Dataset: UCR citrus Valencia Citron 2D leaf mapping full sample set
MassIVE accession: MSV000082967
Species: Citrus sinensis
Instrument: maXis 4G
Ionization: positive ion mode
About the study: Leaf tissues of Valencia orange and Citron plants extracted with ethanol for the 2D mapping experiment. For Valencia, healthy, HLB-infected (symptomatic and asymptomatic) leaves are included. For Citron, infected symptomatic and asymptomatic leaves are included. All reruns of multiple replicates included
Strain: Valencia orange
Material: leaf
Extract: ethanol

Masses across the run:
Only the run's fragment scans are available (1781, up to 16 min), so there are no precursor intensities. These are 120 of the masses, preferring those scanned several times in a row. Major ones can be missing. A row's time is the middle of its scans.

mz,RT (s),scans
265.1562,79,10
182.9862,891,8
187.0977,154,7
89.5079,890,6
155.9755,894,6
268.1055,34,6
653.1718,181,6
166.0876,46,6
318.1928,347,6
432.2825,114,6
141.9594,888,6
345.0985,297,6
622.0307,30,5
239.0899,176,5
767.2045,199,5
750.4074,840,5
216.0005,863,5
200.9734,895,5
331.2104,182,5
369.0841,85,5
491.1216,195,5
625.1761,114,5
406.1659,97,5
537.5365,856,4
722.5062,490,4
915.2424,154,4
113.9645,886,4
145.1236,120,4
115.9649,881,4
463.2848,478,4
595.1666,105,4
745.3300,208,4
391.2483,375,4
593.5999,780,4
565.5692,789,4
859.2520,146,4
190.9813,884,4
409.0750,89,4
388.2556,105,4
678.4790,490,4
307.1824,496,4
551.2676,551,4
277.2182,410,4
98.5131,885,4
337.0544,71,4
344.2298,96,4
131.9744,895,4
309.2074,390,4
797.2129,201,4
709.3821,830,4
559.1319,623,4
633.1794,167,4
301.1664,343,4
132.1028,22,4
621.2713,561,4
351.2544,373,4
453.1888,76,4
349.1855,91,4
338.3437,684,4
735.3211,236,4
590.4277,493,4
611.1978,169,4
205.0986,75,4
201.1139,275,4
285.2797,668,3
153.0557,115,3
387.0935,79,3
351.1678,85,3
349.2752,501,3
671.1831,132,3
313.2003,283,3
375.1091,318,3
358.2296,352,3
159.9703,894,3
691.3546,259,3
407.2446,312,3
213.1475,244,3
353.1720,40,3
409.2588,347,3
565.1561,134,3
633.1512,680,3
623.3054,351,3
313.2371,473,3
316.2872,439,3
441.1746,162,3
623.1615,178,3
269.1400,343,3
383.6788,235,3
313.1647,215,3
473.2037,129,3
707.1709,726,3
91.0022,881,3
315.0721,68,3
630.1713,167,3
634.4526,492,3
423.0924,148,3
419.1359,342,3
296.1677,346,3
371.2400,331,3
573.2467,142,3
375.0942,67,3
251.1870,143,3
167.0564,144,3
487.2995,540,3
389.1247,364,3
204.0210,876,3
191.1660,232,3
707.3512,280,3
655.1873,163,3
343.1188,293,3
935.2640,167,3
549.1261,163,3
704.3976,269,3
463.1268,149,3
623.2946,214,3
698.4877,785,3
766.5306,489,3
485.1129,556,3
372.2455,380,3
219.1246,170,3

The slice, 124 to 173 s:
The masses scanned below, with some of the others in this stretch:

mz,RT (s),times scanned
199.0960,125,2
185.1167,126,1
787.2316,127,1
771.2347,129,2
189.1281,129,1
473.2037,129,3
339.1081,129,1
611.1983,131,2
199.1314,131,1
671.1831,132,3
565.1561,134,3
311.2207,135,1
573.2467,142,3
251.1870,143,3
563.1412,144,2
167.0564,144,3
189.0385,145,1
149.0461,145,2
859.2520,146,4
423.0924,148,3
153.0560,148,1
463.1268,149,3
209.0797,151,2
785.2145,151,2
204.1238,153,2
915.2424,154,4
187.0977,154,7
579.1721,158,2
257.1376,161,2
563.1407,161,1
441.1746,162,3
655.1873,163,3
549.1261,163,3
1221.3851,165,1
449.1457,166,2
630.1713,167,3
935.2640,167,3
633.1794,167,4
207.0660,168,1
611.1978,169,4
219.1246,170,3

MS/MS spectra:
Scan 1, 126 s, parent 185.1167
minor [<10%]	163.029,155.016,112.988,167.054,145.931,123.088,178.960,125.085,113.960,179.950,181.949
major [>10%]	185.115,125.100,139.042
Tentative composition C8H18NaO3+. This ion alone may not settle the call.

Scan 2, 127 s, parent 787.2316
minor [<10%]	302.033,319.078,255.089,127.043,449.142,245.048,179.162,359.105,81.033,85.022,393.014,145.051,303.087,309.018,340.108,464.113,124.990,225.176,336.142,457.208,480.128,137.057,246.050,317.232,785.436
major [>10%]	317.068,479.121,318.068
Ion C34H43O21+, likely [M+H]+ of C34H42O21; structure open. Estimated probability 0.96. Likely class: Flavonoids.
Peak formulas, by exact mass:
  317.068 C9H17O12+
  319.078 C16H15O7+
Chance of each structure for C34H42O21 [M+H]+:
  0.06 COc1cc(-c2oc3cc(O)cc(O)c3c(=O)c2OC2OC(COC3OC(C)C(O)C(O)C3O)C(O)C(O)C2OC2OC(CO)C(O)C(O)C2O)ccc1O
  0.03 COc1cc(-c2oc3cc(OC4OC(COC5OC(C)C(O)C(O)C5O)C(O)C(O)C4O)cc(O)c3c(=O)c2OC2OC(CO)C(O)C(O)C2O)ccc1O
  0.03 COc1cc(-c2oc3cc(O)cc(O)c3c(=O)c2OC2OC(COC3OC(C)C(O)C(OC4OC(CO)C(O)C(O)C4O)C3O)C(O)C(O)C2O)ccc1O
  0.88 other

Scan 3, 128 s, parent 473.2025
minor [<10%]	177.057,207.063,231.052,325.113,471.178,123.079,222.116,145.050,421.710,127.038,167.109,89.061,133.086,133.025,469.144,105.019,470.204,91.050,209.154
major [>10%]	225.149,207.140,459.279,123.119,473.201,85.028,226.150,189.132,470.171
Tentative composition C22H33O11+.

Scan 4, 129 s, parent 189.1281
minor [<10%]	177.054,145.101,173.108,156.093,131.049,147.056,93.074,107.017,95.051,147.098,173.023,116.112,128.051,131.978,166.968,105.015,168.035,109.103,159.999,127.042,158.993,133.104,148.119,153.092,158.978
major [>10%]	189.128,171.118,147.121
Tentative composition C13H17O+. This scan alone may not settle the call.

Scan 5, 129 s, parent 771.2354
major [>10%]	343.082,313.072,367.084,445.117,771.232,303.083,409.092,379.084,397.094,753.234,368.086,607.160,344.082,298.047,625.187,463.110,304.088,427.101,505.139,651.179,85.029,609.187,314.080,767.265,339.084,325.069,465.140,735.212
Tentatively 7-O-[alpha-rhamnosyl-(1->2)-glucosyl]isoscoparin, COc1cc(-c2cc(=O)c3c(O)c(C4OC(CO)C(O)C(O)C4O)c(OC4OC(CO)C(O)C(O)C4OC4OC(C)C(O)C(O)C4O)cc3o2)ccc1O or a related isomer (C34H42O20, [M+H]+). Estimated probability 0.52. Likely class: Flavonoids.
Peak formulas, by exact mass:
  85.029 C4H5O2+
  303.083 C16H15O6+
  313.072 C17H13O6+
  325.069 C18H13O6+
  339.084 C19H15O6+
  343.082 C18H15O7+
  367.084 C13H19O12+
  379.084 C14H19O12+
  409.092 C22H17O8+
  427.101 C22H19O9+
  445.117 C15H25O15+
  463.110 C18H23O14+
  505.139 C17H29O17+
  607.160 C28H31O15+ (loss of C6H12O5)
  625.187 C32H33O13+
  651.179 C26H35O19+ (loss of C8H8O)
  735.212 C34H39O18+ (loss of 2 H2O)
  771.232 precursor

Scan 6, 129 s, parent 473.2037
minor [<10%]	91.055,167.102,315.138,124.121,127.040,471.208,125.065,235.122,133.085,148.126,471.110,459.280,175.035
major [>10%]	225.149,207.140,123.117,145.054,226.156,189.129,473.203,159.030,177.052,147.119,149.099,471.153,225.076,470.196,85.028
Tentative composition C22H33O11+. This scan alone may not settle the call.

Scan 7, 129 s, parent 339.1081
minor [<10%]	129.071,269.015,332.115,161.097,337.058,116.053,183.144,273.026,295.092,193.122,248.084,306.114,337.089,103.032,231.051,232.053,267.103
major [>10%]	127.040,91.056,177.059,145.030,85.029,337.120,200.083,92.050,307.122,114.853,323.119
Unknown.

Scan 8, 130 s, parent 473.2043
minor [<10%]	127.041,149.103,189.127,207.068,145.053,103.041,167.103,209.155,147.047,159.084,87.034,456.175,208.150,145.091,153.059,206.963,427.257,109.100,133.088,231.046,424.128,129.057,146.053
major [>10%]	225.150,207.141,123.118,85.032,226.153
Tentative composition C22H33O11+. This scan alone may not settle the call. Estimated probability 0.81.
Peak formulas, by exact mass:
  189.127 C13H17O+
  225.150 C13H21O3+

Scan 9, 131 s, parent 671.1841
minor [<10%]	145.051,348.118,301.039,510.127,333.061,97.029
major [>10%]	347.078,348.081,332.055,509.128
Ion C29H35O18+, likely [M+H]+ of C29H34O18; structure open. Estimated probability 0.97.
Peak formulas, by exact mass:
  509.128 C23H25O13+ (loss of C6H10O5)
Chance of each structure for C29H34O18 [M+H]+:
  0.08 COc1cc(-c2oc3cc(O)c(OC)c(O)c3c(=O)c2OC2OC(COC3OC(CO)C(O)C(O)C3O)C(O)C(O)C2O)ccc1O
  0.03 Limocitrin 3-O-sophoroside, COc1cc(-c2oc3c(OC)c(O)cc(O)c3c(=O)c2OC2OC(CO)C(O)C(O)C2OC2OC(CO)C(O)C(O)C2O)ccc1O
  0.03 COc1cc(-c2oc3c(OC)c(O)cc(O)c3c(=O)c2OC2OC(COC3OC(CO)C(O)C(O)C3O)C(O)C(O)C2O)ccc1O (in silico)
  0.86 other

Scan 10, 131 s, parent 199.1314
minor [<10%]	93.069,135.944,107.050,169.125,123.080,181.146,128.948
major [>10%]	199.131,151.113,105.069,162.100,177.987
Not annotated.

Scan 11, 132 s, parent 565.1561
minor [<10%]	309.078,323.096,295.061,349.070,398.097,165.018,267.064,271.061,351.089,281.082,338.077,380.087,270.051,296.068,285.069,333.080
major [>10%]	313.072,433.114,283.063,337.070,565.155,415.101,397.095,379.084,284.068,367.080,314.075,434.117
Ion C26H29O14+, likely [M+H]+ of C26H28O14; structure open. Estimated probability 0.99.
Peak formulas, by exact mass:
  165.018 C8H5O4+
  267.064 C16H11O4+
  271.061 C15H11O5+
  281.082 C17H13O4+
  283.063 C9H15O10+
  295.061 C17H11O5+
  313.072 C17H13O6+
  323.096 C12H19O10+
  337.070 C19H13O6+
  351.089 C13H19O11+
  367.080 C20H15O7+ (loss of C6H14O7)
  379.084 C14H19O12+ (loss of C12H10O2)
  397.095 C14H21O13+ (loss of C12H8O)
  415.101 C21H19O9+ (loss of C5H10O5)
  433.114 C21H21O10+ (loss of C5H8O4)
  565.155 precursor
Chance of each structure for C26H28O14 [M+H]+:
  0.10 Isovitexin 2''-O-arabinoside, O=c1cc(-c2ccc(O)cc2)oc2cc(O)c(C3OC(CO)C(O)C(O)C3OC3OCC(O)C(O)C3O)c(O)c12
  0.06 O=c1cc(-c2ccc(O)cc2)oc2c(C3OC(CO)C(O)C(O)C3OC3OCC(O)C(O)C3O)c(O)cc(O)c12
  0.04 O=c1cc(-c2ccc(O)cc2)oc2c(C3OC(CO)C(O)C(O)C3OC3OC(CO)C(O)C3O)c(O)cc(O)c12
  0.80 other

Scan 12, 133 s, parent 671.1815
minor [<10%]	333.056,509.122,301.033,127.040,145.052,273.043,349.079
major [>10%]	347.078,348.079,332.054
Ion C29H35O18+, likely [M+H]+ of C29H34O18; structure open. Estimated probability 0.97. Likely class: Flavonoids.
Peak formulas, by exact mass:
  347.078 C17H15O8+
Chance of each structure for C29H34O18 [M+H]+:
  0.08 COc1cc(-c2oc3cc(O)c(OC)c(O)c3c(=O)c2OC2OC(COC3OC(CO)C(O)C(O)C3O)C(O)C(O)C2O)ccc1O
  0.03 Limocitrin 3-O-sophoroside, COc1cc(-c2oc3c(OC)c(O)cc(O)c3c(=O)c2OC2OC(CO)C(O)C(O)C2OC2OC(CO)C(O)C(O)C2O)ccc1O
  0.03 COc1cc(-c2oc3c(OC)c(O)cc(O)c3c(=O)c2OC2OC(COC3OC(CO)C(O)C(O)C3O)C(O)C(O)C2O)ccc1O (in silico)
  0.86 other

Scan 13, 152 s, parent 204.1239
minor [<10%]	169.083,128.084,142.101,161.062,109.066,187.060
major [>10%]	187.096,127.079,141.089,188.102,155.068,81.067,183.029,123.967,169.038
Tentative composition C9H18NO4+. Estimated probability 0.85.
Peak formulas, by exact mass:
  109.066 C7H9O+
  141.089 C8H13O2+ (loss of CH5NO2)
  187.096 C9H15O4+ (loss of NH3)

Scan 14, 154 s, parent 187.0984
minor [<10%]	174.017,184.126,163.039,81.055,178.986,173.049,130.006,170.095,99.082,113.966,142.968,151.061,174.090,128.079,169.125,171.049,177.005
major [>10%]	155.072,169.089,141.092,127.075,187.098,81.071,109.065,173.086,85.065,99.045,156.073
Precursor loses CH4O to 155.072, CH2O2 to 141.092.

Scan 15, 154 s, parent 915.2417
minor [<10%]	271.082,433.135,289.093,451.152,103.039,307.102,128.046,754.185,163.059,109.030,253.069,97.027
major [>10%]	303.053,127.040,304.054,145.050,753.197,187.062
Ion C39H47O25+, likely [M+H]+ of C39H46O25; structure open. Estimated probability 0.89.
Peak formulas, by exact mass:
  103.039 C4H7O3+
  127.040 C6H7O3+
  145.050 C6H9O4+
  271.082 C12H15O7+
  289.093 C12H17O8+
  303.053 C8H15O12+
  307.102 C12H19O9+
  433.135 C18H25O12+
  451.152 C29H23O5+

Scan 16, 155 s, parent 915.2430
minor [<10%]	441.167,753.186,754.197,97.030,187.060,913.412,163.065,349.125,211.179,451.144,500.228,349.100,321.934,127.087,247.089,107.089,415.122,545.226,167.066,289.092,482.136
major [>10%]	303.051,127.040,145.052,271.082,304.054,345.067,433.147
Ion C39H47O25+, likely [M+H]+ of C39H46O25; structure open. Estimated probability 0.84.
Peak formulas, by exact mass:
  187.060 C8H11O5+
  271.082 C12H15O7+
  303.051 C15H11O7+
  433.147 C22H25O9+
  441.167 C28H25O5+
  753.186 C33H37O20+ (loss of C6H10O5)

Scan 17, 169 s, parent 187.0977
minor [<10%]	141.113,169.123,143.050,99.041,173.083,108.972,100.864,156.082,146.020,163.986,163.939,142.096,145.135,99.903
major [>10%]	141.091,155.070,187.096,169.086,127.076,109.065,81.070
Ion C9H15O4+, likely [M+H]+ of C9H14O4; structure open. Estimated probability 0.84.
Peak formulas, by exact mass:
  81.070 C6H9+ (loss of C3H6O4)
  109.065 C7H9O+ (loss of C2H6O3)
  127.076 C7H11O2+ (loss of C2H4O2)
  141.091 C8H13O2+ (loss of CH2O2)
  155.070 C8H11O3+ (loss of CH4O)
  169.086 C9H13O3+ (loss of H2O)
  187.096 precursor

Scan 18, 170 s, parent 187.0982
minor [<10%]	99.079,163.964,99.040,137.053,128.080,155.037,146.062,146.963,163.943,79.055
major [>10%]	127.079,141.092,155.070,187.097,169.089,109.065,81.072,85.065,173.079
Ion C9H15O4+, likely [M+H]+ of C9H14O4; structure open. Estimated probability 0.84.
Peak formulas, by exact mass:
  85.065 C5H9O+ (loss of C4H6O3)
  99.079 C6H11O+ (loss of C3H4O3)
  109.065 C7H9O+ (loss of C2H6O3)
  141.092 C8H13O2+ (loss of CH2O2)
  155.070 C8H11O3+ (loss of CH4O)
  173.079 C8H13O4+ (loss of CH2)
  187.097 precursor

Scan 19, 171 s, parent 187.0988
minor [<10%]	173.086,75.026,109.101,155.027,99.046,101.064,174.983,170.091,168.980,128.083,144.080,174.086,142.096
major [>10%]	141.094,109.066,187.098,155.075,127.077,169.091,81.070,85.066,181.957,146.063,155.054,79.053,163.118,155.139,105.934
Precursor loses CH2O2 to 141.094, C2H4O2 to 127.077.

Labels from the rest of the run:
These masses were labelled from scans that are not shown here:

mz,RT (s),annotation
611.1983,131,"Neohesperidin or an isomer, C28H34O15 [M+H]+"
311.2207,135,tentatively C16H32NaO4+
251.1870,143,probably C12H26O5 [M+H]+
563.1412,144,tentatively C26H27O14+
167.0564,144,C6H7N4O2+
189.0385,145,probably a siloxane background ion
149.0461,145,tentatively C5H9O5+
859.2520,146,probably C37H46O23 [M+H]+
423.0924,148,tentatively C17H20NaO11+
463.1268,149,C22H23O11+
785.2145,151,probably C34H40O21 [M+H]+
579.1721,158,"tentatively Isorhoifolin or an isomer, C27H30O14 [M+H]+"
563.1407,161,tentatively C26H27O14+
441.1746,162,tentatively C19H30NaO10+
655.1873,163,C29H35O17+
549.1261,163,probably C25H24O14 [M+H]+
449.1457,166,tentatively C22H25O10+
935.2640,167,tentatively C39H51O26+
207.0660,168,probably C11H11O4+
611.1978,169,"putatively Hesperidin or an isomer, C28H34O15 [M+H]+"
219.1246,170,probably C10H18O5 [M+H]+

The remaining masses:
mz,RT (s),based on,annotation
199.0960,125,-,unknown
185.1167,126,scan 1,tentatively C8H18NaO3+
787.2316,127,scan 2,probably C34H42O21 [M+H]+
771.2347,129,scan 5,"tentatively 7-O-[alpha-rhamnosyl-(1->2)-glucosyl]isoscoparin or an isomer, C34H42O20 [M+H]+"
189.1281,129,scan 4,tentatively C13H17O+
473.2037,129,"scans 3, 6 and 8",tentatively C22H33O11+
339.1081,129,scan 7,unknown
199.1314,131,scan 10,unknown
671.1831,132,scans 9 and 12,probably C29H34O18 [M+H]+
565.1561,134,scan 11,probably C26H28O14 [M+H]+
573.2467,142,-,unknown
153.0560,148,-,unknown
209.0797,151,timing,probably [M+Na]+ of the molecule that gives 187.0977 (C9H14O4)
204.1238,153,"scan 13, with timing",probably [M+NH4]+ of the molecule that gives 187.0977 (C9H14O4)
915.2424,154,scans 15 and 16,probably C39H46O25 [M+H]+
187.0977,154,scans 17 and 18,probably C9H14O4 [M+H]+
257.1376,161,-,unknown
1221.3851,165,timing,probably [2M+H]+ of the molecule that gives 611.1978 (putatively Hesperidin or an isomer)
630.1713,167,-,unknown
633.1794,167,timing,probably [M+Na]+ of the molecule that gives 611.1978 (putatively Hesperidin or an isomer)

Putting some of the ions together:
- At 154 s, 3 masses probably come from one molecule, C9H14O4: 187.0977 [M+H]+, 209.0797 [M+Na]+ and 204.1238 [M+NH4]+.
- At 169 s, 3 masses probably come from one molecule, putatively Hesperidin or an isomer (C28H34O15): 611.1978 [M+H]+, 633.1794 [M+Na]+ and 1221.3851 [2M+H]+.